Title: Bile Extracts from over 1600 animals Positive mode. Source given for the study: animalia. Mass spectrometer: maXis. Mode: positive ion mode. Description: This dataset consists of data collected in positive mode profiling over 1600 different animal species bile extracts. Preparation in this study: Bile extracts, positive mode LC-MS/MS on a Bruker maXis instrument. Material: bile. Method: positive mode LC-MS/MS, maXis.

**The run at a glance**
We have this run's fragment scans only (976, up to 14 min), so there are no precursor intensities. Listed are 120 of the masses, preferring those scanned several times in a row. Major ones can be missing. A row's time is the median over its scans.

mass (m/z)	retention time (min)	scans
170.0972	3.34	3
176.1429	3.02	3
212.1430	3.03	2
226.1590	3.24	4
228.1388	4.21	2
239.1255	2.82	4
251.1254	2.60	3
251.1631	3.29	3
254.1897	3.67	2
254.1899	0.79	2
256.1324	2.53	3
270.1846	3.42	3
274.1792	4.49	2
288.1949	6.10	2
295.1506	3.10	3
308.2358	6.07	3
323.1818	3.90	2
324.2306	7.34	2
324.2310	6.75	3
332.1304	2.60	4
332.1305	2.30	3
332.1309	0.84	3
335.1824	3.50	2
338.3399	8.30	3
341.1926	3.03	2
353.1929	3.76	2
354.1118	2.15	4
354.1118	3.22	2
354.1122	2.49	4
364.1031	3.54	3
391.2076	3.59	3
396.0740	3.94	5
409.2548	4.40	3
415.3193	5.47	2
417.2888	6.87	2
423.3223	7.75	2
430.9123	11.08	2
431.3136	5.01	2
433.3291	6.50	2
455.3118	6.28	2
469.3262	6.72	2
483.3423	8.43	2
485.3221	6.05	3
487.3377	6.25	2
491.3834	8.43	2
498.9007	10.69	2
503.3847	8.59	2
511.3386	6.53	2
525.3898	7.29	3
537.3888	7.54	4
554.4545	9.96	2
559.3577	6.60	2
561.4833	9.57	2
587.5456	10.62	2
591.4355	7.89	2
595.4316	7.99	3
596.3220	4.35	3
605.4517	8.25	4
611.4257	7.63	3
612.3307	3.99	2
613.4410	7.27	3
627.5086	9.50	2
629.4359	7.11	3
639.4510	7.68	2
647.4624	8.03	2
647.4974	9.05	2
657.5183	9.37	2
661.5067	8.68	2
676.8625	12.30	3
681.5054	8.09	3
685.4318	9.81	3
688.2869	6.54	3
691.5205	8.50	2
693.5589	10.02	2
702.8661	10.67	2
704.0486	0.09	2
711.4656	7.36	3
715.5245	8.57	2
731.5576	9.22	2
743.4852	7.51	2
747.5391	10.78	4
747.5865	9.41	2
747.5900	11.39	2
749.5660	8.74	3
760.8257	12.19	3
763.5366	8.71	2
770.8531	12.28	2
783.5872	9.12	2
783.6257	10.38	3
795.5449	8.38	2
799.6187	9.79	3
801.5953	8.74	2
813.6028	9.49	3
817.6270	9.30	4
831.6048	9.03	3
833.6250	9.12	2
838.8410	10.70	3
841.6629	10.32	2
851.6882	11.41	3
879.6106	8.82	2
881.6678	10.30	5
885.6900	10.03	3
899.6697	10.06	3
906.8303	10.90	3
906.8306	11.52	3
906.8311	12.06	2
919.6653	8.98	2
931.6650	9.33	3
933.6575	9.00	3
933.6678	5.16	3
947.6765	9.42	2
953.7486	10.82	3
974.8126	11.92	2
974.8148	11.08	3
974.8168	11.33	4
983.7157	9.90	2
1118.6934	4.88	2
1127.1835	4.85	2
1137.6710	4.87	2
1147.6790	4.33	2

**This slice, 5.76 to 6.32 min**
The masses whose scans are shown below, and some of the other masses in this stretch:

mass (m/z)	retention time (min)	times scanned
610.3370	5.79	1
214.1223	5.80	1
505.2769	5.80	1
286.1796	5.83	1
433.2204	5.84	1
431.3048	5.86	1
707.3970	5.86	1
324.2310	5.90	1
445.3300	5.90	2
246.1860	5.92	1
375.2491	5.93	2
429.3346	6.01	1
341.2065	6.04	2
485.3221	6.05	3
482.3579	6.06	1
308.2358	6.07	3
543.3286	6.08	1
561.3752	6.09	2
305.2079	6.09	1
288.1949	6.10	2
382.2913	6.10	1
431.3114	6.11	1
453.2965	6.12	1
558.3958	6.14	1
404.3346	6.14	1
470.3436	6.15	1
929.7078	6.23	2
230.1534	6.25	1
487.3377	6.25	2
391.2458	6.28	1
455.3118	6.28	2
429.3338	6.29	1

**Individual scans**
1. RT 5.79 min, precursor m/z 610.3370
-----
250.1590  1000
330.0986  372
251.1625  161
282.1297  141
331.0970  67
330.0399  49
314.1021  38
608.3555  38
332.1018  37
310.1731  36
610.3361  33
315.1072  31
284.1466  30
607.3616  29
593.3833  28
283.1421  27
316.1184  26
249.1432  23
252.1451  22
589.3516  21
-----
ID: Formula candidates: C35H48NO8+, score 0.13. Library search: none.

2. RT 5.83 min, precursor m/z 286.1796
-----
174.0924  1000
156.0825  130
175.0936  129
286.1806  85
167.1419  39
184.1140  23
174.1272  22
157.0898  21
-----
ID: Likely formula C18H23NO2 ([M+H]+, ion C18H24NO2+). A better scan would help confirm this. Estimated probability 0.74.
Assigned peaks: 174.0924: C11H12NO+ (C7H12O lost); 286.1806: C18H24NO2+ (precursor)

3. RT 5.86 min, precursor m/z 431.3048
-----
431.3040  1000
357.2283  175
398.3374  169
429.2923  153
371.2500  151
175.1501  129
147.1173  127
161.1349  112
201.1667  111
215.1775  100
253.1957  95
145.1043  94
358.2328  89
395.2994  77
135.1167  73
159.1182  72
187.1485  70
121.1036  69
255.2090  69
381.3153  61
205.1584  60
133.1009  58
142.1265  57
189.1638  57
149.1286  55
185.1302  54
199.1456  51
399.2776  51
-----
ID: Neutral losses: CH4O to 399.2776. Fragments with one fitting formula: 147.1173 C11H15+, 135.1167 C10H15+. Formula: undetermined. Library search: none.

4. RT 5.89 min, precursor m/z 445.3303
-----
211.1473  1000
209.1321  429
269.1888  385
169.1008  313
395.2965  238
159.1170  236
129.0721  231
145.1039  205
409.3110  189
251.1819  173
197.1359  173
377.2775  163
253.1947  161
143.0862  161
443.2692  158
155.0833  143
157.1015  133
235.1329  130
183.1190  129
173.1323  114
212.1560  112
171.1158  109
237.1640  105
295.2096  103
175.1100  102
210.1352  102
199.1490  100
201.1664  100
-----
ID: The ion is C28H45O4+. Estimated probability 0.92. Likely class: Steroids and steroid derivatives.
Assigned peaks: 143.0862: C11H11+; 157.1015: C12H13+; 159.1170: C12H15+; 169.1008: C13H13+; 171.1158: C13H15+; 173.1323: C13H17+; 175.1100: C12H15O+; 199.1490: C15H19+; 209.1321: C16H17+; 211.1473: C16H19+; 235.1329: C14H19O3+; 237.1640: C18H21+; 253.1947: C19H25+ (C9H20O4 lost); 269.1888: C19H25O+ (C9H20O3 lost); 395.2965: C27H39O2+; 409.3110: C28H41O2+ (2 H2O lost)

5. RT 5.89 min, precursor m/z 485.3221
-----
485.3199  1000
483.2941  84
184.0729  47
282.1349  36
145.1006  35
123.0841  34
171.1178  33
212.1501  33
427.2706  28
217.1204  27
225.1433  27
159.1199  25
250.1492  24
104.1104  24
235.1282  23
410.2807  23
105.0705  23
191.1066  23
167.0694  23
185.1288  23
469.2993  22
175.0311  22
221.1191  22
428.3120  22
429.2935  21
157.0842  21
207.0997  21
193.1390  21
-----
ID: Fragments with one fitting formula: 105.0705 C8H9+. Formula: undetermined. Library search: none.

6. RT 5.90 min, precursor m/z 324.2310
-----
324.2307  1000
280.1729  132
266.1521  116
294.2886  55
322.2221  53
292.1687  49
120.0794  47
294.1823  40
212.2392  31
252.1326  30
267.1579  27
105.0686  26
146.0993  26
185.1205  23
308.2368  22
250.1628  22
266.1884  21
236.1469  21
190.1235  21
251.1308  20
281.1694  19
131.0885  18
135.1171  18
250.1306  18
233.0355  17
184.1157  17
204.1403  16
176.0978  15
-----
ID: Fragments with one fitting formula: 135.1171 C10H15+. Formula: undetermined. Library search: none.

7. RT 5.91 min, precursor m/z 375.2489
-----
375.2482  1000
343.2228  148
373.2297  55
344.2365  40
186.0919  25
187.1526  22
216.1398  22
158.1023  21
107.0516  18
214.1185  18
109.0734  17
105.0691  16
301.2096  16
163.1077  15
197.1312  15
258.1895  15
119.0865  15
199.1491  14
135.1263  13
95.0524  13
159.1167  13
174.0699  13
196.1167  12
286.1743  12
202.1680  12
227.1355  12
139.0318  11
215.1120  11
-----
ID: Neutral losses: CH4O to 343.2228. Fragments with one fitting formula: 159.1167 C12H15+. Formula: undetermined. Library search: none.

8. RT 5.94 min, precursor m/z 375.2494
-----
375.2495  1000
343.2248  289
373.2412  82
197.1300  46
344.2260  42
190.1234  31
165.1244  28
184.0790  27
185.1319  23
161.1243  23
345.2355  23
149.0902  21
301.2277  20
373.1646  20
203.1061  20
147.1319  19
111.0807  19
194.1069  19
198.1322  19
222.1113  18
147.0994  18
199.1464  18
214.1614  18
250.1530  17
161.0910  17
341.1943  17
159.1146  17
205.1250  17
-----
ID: Best ion formula, uncertain: C21H36NaO4+. Another ion of the same compound would help confirm this. Estimated probability 0.57.
Assigned peaks: 111.0807: C7H11O+; 165.1244: C9H18NaO+; 185.1319: C14H17+; 203.1061: C13H15O2+; 343.2248: C20H32NaO3+ (CH4O lost); 375.2495: C21H36NaO4+ (precursor)

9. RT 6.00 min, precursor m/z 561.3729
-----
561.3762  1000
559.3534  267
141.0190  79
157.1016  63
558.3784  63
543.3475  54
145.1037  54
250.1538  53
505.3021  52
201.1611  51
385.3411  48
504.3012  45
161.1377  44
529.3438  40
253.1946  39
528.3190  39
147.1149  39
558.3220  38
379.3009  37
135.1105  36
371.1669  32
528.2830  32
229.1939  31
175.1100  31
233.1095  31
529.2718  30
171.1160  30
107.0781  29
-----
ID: Best ion formula, uncertain: C33H53O7+. A better scan would help confirm this.

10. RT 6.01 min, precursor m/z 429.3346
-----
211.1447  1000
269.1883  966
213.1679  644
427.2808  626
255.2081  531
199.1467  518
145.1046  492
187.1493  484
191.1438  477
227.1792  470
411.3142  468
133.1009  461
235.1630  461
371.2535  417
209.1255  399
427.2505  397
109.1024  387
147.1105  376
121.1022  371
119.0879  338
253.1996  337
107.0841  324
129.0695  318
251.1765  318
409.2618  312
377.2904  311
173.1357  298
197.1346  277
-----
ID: Best ion formula, uncertain: C28H45O3+. Some main peaks are unassigned, so the spectrum may be mixed.

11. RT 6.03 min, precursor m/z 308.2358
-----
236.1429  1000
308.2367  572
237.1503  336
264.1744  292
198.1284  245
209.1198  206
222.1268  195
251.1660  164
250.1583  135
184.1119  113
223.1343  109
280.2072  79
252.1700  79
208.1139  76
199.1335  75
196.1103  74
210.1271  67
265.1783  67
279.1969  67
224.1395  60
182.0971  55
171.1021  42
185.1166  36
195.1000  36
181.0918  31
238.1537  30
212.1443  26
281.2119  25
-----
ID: The ion is C22H30N+. Estimated probability 0.91.
Assigned peaks: 182.0971: C13H12N+ (C9H18 lost); 184.1119: C13H14N+ (C9H16 lost); 196.1103: C14H14N+ (C8H16 lost); 198.1284: C14H16N+ (C8H14 lost); 210.1271: C15H16N+ (C7H14 lost); 222.1268: C16H16N+ (C6H14 lost); 236.1429: C17H18N+ (C5H12 lost); 250.1583: C18H20N+ (C4H10 lost); 264.1744: C19H22N+ (C3H8 lost); 280.2072: C20H26N+ (C2H4 lost); 308.2367: C22H30N+ (precursor)

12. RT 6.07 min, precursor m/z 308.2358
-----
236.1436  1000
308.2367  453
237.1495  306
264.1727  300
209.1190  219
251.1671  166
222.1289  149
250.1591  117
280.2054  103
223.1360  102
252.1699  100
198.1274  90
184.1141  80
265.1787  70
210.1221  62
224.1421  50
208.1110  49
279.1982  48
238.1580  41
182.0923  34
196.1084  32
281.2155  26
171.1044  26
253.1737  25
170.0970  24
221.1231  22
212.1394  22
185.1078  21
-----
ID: The ion is C22H30N+. Estimated probability 0.91.
Assigned peaks: 198.1274: C14H16N+ (C8H14 lost); 208.1110: C15H14N+ (C7H16 lost); 222.1289: C16H16N+ (C6H14 lost); 236.1436: C17H18N+ (C5H12 lost); 238.1580: C17H20N+ (C5H10 lost); 250.1591: C18H20N+ (C4H10 lost); 264.1727: C19H22N+ (C3H8 lost); 280.2054: C20H26N+ (C2H4 lost); 308.2367: C22H30N+ (precursor)

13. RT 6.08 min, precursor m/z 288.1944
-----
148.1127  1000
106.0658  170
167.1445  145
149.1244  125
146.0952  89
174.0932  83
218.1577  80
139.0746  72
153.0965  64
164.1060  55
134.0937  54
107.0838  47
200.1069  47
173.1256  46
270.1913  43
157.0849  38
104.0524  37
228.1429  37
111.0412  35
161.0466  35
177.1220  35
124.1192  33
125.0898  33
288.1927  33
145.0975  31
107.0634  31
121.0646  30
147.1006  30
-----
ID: Best ion formula, uncertain: C18H26NO2+. Estimated probability 0.53.
Assigned peaks: 106.0658: C7H8N+ (C11H18O2 lost); 107.0838: C8H11+ (C10H15NO2 lost); 139.0746: C8H11O2+ (C10H15N lost); 146.0952: C10H12N+ (C8H14O2 lost); 148.1127: C10H14N+ (C8H12O2 lost); 164.1060: C10H14NO+ (C8H12O lost); 200.1069: C13H14NO+ (C5H12O lost); 288.1927: C18H26NO2+ (precursor)

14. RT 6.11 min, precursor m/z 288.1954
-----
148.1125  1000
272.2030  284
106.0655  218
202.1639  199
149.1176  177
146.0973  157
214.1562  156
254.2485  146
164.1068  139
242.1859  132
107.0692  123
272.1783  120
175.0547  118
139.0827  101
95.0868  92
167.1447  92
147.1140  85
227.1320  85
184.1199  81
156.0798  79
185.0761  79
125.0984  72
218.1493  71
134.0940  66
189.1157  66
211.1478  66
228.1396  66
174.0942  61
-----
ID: Best ion formula, uncertain: C18H26NO2+. Estimated probability 0.89.
Assigned peaks: 95.0868: C7H11+ (C11H15NO2 lost); 106.0655: C7H8N+ (C11H18O2 lost); 146.0973: C10H12N+ (C8H14O2 lost); 148.1125: C10H14N+ (C8H12O2 lost); 156.0798: C11H10N+ (C7H16O2 lost); 164.1068: C10H14NO+ (C8H12O lost); 211.1478: C16H19+ (C2H7NO2 lost); 228.1396: C15H18NO+ (C3H8O lost)

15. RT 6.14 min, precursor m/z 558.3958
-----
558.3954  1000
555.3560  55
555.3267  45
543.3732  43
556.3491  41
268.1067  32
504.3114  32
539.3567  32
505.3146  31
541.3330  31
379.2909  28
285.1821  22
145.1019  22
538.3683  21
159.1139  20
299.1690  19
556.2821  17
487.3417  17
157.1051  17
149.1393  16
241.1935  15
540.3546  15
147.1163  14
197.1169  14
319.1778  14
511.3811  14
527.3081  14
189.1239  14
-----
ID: Fragments with one fitting formula: 149.1393 C5H17N4O+, 145.1019 C11H13+. Formula: undetermined. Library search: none.

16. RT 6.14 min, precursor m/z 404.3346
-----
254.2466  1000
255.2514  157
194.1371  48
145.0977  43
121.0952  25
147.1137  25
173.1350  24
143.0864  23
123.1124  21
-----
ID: Formula candidates: C22H46NO5+, score 0.45. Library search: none.

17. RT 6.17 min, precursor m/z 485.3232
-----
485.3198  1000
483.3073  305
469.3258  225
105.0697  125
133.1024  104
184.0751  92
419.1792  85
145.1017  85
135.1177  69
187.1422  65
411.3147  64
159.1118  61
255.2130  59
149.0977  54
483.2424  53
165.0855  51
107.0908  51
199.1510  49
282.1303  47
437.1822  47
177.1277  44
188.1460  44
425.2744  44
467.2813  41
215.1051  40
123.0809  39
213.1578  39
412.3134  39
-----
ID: Fragments with one fitting formula: 145.1017 C11H13+, 135.1177 C10H15+, 105.0697 C8H9+. Formula: undetermined. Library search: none.

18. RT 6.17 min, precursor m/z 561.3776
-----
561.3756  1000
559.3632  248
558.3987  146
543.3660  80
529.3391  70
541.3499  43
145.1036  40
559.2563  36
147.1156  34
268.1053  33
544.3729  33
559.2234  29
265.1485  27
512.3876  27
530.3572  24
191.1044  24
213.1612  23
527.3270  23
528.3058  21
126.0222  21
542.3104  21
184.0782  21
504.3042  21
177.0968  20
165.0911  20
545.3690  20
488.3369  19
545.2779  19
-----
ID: Best ion formula, uncertain: C33H53O7+. A better scan would help confirm this.

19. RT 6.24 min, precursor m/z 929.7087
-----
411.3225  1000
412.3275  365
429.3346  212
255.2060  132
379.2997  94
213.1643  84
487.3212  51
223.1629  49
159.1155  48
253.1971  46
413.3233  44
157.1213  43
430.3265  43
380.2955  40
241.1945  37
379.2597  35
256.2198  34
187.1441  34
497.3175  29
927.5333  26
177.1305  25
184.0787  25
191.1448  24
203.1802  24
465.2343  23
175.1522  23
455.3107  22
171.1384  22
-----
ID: Best ion formula, uncertain: C56H97O10+. Estimated probability 0.75.
Assigned peaks: 157.1213: C9H17O2+; 159.1155: C12H15+; 213.1643: C16H21+; 253.1971: C19H25+; 379.2997: C27H39O+; 411.3225: C28H43O2+; 429.3346: C28H45O3+
Candidates for C28H48O5 [2M+H]+, with the chance of each: COC(=O)C(C)CCCC(C)C1CCC2C3C(O)CC4CC(O)CCC4(C)C3CC(O)C12C: 0.14; not listed: 0.86

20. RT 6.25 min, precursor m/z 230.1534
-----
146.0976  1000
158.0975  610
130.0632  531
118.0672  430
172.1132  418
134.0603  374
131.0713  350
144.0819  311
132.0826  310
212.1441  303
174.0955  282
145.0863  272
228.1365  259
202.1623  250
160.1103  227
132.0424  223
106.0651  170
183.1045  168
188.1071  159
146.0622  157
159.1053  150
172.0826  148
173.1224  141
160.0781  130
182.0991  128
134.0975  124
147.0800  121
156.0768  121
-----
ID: Best ion formula, uncertain: C15H20NO+. Estimated probability 0.82.
Assigned peaks: 106.0651: C7H8N+ (C8H12O lost); 134.0603: C8H8NO+ (C7H12 lost); 134.0975: C9H12N+ (C6H8O lost); 144.0819: C10H10N+ (C5H10O lost); 146.0976: C10H12N+ (C5H8O lost); 147.0800: C10H11O+ (C5H9N lost); 158.0975: C11H12N+ (C4H8O lost); 160.1103: C11H14N+ (C4H6O lost); 172.1132: C12H14N+ (C3H6O lost); 188.1071: C12H14NO+ (C3H6 lost); 212.1441: C15H18N+ (H2O lost)

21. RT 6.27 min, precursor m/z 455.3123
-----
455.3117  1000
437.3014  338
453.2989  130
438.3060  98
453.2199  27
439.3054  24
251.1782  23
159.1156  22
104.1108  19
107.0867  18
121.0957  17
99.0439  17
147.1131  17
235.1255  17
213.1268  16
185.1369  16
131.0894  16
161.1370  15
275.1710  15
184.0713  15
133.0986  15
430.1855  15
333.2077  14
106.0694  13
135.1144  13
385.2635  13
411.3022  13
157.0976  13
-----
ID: Neutral losses: H2O to 437.3014. Fragments with one fitting formula: 121.0957 C4H13N2O2+, 107.0867 C8H11+. Formula candidates: C25H39N6O2+, score 0.12. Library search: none.

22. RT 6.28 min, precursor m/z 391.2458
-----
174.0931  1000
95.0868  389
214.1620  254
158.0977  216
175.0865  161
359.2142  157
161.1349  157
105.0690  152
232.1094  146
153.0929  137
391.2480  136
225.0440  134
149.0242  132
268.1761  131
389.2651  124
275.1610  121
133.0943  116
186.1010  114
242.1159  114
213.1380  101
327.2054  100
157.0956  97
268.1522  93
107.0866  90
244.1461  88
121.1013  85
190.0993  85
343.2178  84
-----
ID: Fragments with one fitting formula: 121.1013 C9H13+, 107.0866 C8H11+, 95.0868 C7H11+. Formula: undetermined. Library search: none.

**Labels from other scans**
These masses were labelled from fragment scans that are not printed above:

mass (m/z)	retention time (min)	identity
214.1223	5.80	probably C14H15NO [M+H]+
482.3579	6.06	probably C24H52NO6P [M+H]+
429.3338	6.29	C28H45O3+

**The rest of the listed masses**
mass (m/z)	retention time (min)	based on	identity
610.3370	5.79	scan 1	unknown
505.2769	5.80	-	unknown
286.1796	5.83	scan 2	probably C18H23NO2 [M+H]+
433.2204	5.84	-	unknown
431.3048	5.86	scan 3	unknown
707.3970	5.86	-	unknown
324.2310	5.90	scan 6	unknown
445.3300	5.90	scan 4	C28H45O4+
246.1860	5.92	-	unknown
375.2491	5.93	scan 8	tentatively C21H36NaO4+
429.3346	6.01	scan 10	tentatively C28H45O3+ (the spectrum may be mixed)
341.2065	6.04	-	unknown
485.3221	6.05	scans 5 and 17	unknown
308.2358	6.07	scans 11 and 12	C22H30N+
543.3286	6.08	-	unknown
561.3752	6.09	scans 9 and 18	tentatively C33H53O7+
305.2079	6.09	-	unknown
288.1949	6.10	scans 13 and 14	tentatively C18H26NO2+
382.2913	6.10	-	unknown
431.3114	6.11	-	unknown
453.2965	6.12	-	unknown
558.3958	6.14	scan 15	unknown
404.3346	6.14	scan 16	unknown
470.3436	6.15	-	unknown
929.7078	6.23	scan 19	tentatively C56H97O10+
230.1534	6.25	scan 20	tentatively C15H20NO+
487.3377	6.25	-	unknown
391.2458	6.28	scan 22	unknown
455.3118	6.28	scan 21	unknown